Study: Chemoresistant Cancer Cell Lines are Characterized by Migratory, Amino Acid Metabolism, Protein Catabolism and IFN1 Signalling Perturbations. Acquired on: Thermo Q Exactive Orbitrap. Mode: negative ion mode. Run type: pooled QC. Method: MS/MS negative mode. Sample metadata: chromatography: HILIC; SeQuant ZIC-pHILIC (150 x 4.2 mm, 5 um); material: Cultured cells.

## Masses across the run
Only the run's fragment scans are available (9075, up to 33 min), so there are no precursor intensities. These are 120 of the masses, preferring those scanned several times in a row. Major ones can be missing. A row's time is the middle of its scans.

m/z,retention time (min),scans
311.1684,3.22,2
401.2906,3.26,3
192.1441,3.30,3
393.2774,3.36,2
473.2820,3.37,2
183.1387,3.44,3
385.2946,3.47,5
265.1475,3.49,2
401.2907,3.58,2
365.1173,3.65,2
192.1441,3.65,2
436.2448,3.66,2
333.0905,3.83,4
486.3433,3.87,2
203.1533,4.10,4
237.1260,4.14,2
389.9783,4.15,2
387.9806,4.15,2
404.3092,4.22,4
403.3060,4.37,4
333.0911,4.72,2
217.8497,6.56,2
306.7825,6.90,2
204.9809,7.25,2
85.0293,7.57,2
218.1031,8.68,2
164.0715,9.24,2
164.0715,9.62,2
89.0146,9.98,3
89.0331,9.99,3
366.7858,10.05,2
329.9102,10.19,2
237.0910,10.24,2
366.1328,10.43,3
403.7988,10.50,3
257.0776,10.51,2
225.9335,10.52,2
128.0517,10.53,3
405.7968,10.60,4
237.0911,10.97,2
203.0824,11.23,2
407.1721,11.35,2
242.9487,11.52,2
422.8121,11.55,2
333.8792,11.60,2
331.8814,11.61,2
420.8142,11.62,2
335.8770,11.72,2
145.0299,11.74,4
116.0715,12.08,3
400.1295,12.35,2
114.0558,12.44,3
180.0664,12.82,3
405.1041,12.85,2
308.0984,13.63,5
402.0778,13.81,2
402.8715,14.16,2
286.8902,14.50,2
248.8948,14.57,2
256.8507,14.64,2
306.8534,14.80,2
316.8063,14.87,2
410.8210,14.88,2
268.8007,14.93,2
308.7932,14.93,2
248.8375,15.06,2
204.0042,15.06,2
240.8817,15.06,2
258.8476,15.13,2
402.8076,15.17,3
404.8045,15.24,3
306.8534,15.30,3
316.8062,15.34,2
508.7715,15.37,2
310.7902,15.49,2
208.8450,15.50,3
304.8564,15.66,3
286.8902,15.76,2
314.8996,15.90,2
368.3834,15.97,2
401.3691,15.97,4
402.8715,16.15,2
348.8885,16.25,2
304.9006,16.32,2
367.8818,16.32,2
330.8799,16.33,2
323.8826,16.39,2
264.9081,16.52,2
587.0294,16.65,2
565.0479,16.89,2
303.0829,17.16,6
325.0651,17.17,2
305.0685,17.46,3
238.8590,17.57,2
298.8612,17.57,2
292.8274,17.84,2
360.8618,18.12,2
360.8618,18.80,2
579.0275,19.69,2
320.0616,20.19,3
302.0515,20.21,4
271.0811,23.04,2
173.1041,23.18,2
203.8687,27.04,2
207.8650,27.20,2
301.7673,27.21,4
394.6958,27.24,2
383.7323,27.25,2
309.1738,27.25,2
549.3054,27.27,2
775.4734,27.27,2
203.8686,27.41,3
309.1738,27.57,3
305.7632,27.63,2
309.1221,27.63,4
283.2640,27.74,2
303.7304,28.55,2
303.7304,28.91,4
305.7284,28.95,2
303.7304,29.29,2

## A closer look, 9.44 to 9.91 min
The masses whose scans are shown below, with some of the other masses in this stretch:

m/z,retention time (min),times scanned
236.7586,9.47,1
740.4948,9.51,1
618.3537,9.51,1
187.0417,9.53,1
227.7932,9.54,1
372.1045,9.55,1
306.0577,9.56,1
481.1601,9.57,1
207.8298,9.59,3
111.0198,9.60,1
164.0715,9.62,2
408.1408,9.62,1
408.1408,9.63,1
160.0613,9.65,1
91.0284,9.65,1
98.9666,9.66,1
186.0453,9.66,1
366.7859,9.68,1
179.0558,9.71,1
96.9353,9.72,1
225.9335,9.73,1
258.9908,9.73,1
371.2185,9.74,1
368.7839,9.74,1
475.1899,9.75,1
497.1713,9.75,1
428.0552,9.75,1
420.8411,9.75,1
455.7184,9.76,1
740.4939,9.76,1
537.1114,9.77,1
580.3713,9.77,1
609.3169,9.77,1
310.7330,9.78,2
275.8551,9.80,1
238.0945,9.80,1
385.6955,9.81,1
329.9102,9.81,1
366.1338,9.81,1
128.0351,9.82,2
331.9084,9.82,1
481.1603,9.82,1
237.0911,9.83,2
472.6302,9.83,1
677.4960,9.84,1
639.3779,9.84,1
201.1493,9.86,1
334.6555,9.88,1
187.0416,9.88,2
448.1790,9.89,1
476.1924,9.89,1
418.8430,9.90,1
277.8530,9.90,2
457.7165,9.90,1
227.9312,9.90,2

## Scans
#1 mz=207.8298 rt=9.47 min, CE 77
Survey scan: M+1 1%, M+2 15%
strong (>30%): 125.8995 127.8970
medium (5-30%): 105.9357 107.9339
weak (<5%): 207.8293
Likely inorganic or metal-containing ion.

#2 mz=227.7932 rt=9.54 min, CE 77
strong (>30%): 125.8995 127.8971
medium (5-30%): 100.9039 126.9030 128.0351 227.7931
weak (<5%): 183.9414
Likely inorganic or metal-containing ion.

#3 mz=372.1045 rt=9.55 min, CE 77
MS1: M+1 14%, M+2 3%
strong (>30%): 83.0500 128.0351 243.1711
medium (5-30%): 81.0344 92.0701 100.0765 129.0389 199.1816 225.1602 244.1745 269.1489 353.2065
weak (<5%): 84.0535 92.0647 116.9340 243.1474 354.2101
No confident match or formula.

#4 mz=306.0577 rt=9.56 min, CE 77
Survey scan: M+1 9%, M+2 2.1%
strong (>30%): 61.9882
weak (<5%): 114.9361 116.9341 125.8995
Ranked ion formulas (unconfirmed): C9H12N3O9- 0.45.

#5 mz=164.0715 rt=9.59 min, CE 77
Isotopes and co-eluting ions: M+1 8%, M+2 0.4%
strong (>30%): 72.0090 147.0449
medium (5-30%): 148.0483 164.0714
Ion formula C9H10NO2-; adduct and structure open. Class: Carboxylic acids and derivatives.
Peak assignments:
72.0090 C2H2NO2- (loss of C7H8)
147.0449 C9H7O2- (loss of NH3)
164.0714 C9H10NO2- precursor

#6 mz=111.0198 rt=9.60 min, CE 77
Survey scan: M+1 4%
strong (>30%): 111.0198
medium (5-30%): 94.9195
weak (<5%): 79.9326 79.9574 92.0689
Ion formula C4H3N2O2-; adduct and structure open.

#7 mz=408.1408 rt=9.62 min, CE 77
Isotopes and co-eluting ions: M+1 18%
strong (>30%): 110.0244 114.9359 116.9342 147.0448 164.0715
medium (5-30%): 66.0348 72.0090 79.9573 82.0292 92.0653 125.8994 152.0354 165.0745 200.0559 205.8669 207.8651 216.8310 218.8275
No confident match or formula.

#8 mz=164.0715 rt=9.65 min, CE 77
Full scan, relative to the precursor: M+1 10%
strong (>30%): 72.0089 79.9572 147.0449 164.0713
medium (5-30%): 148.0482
Phenylalanine, NC(Cc1ccccc1)C(=O)O; C9H11NO2, [M-H]-. No standard was run. Class: Carboxylic acids and derivatives.
Possible structures for C9H11NO2 [M-H]- (probability):
Phenylalanine, NC(Cc1ccccc1)C(=O)O (93%)
none of these (7%)
Peak assignments:
72.0089 C2H2NO2- (loss of C7H8)
147.0449 C9H7O2- (loss of NH3)
164.0713 C9H10NO2- precursor

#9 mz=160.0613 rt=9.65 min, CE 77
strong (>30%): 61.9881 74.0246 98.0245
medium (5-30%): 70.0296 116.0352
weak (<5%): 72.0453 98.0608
Ion formula C6H10NO4-; adduct and structure open. Class: Carboxylic acids and derivatives.
Peak assignments:
70.0296 C3H4NO- (loss of C3H6O3)
72.0453 C3H6NO- (loss of C3H4O3)
74.0246 C2H4NO2- (loss of C4H6O2)
98.0245 C4H4NO2- (loss of C2H6O2)
98.0608 C5H8NO- (loss of CH2O3)
116.0352 C4H6NO3- (loss of C2H4O)

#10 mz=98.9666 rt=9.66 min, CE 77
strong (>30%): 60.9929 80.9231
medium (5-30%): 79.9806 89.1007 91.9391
Likely inorganic or metal-containing ion.

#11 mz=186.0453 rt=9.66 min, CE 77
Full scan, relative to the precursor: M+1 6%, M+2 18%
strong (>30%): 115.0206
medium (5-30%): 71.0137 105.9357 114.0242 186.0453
No confident match or formula.

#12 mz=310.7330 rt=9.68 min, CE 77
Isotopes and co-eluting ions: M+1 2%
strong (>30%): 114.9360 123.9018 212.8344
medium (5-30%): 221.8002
Likely inorganic or metal-containing ion.

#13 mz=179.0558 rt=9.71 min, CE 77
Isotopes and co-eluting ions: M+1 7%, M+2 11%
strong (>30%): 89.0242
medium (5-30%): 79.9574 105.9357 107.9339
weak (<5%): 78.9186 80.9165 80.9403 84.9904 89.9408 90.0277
Ion formula C6H11O6-; adduct and structure open.
Peak assignments:
89.0242 C3H5O3- (loss of C3H6O3)

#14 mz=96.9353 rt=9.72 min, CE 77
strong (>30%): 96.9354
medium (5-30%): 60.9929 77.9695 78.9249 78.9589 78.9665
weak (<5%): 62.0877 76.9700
Likely inorganic or metal-containing ion. The spectrum may be mixed.

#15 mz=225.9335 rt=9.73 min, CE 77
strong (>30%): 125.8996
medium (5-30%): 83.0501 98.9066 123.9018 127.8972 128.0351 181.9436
Likely inorganic or metal-containing ion. The spectrum may be mixed.

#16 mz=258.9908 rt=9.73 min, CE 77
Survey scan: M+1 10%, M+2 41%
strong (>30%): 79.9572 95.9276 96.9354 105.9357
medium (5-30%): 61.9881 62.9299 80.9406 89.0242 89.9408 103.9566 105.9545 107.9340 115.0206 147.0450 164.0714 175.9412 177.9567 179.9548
Likely inorganic or metal-containing ion.

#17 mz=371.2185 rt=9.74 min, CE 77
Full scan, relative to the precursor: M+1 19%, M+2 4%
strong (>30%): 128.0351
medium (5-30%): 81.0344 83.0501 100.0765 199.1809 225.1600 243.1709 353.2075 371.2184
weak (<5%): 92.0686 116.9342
Unknown.

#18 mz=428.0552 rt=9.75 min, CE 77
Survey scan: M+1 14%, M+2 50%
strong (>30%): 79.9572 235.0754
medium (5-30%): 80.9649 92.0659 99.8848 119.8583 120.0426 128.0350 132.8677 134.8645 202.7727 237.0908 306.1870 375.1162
Ranked ion formulas (unconfirmed): C19H14N3O7S- 0.27.

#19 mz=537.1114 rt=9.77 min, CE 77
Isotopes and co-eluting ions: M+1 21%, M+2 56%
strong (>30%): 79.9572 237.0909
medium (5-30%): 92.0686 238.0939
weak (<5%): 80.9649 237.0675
Likely inorganic or metal-containing ion.

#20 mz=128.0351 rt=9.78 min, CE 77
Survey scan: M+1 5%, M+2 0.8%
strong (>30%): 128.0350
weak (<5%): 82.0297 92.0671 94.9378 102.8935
Ion formula C5H6NO3-; adduct and structure open.

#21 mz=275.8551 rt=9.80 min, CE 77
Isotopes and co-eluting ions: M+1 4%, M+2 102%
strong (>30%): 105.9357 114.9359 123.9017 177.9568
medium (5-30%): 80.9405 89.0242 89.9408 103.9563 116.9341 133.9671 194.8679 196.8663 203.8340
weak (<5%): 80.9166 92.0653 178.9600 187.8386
Likely inorganic or metal-containing ion.

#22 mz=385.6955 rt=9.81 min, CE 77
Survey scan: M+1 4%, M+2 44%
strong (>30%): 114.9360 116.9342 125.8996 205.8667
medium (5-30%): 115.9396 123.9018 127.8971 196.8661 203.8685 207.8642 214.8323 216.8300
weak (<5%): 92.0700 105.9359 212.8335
Likely inorganic or metal-containing ion.

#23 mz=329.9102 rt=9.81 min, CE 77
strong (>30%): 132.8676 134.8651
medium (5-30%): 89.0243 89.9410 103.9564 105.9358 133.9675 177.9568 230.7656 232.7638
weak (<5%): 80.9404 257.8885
Likely inorganic or metal-containing ion. The spectrum may be mixed.

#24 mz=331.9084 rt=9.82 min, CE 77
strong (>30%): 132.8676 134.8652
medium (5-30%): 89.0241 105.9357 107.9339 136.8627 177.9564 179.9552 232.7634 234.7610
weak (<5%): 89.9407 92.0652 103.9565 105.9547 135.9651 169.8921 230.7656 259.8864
Likely inorganic or metal-containing ion. The spectrum may be mixed.

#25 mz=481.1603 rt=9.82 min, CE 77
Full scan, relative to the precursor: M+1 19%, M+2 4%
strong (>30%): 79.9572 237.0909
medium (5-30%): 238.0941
Ranked ion formulas (unconfirmed): C17H29N4O10S- 0.36.

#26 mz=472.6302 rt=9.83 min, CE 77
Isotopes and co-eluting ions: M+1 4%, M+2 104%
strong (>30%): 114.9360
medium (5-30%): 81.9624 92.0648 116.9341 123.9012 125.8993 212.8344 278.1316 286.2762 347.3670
Likely inorganic or metal-containing ion.

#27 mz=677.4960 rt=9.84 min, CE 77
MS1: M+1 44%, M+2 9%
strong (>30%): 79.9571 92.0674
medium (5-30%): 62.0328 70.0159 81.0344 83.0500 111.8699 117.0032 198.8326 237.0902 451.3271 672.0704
No confident match or formula.

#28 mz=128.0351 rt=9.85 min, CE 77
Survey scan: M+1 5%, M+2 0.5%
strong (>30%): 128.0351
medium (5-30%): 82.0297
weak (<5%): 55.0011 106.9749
Ion formula C5H6NO3-; adduct and structure open.
Peak assignments:
82.0297 C4H4NO- (loss of CH2O2)
128.0351 C5H6NO3- precursor

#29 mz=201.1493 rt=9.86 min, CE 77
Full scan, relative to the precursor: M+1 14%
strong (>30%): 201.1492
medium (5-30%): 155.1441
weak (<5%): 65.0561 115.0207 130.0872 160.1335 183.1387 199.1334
Ion formula C11H21O3-; adduct and structure open.
Peak assignments:
155.1441 C10H19O- (loss of CH2O2)
183.1387 C11H19O2- (loss of H2O)
201.1492 C11H21O3- precursor

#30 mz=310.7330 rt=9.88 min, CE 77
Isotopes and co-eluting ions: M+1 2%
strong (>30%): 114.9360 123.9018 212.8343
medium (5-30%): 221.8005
Likely inorganic or metal-containing ion.

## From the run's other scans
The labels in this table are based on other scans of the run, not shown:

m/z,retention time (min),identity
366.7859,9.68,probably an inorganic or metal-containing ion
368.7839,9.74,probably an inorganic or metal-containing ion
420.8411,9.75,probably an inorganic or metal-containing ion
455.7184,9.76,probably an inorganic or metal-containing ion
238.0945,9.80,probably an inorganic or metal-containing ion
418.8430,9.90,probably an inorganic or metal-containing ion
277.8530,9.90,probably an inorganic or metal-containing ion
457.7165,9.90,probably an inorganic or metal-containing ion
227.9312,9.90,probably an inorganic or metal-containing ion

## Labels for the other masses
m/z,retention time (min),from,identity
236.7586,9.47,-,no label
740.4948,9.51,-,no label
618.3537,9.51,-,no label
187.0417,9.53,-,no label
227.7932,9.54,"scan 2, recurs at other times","probably an inorganic or metal-containing ion (perhaps background, or a peak's tail)"
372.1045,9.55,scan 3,no label
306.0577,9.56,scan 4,no label
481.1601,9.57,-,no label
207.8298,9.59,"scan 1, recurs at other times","probably an inorganic or metal-containing ion (perhaps background, or a peak's tail)"
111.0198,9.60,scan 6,probably C4H3N2O2-
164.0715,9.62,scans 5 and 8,"Phenylalanine, C9H11NO2 [M-H]-"
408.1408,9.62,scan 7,no label
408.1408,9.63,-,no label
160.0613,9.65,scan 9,C6H10NO4-
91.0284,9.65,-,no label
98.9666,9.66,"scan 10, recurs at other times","probably an inorganic or metal-containing ion (perhaps background, or a peak's tail)"
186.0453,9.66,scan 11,no label
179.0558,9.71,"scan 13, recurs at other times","C6H11O6- (perhaps background, or a peak's tail)"
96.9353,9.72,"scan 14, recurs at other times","probably an inorganic or metal-containing ion (perhaps background, or a peak's tail)"
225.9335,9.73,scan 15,probably an inorganic or metal-containing ion
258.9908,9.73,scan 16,probably an inorganic or metal-containing ion
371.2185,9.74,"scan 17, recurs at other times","no label (perhaps background, or a peak's tail)"
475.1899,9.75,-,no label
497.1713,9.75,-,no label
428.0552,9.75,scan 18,no label
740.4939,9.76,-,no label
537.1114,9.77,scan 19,probably an inorganic or metal-containing ion
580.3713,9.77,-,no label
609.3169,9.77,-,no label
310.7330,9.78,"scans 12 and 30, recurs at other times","probably an inorganic or metal-containing ion (perhaps background, or a peak's tail)"
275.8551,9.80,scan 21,probably an inorganic or metal-containing ion
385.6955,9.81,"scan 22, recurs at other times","probably an inorganic or metal-containing ion (perhaps background, or a peak's tail)"
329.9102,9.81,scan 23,probably an inorganic or metal-containing ion
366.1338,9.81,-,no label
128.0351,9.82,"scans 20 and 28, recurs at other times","probably C5H6NO3- (perhaps background, or a peak's tail)"
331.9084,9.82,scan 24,probably an inorganic or metal-containing ion
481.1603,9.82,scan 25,no label
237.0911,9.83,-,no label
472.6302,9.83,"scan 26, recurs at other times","probably an inorganic or metal-containing ion (perhaps background, or a peak's tail)"
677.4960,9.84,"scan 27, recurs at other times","no label (perhaps background, or a peak's tail)"
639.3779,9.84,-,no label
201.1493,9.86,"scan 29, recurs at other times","C11H21O3- (perhaps background, or a peak's tail)"
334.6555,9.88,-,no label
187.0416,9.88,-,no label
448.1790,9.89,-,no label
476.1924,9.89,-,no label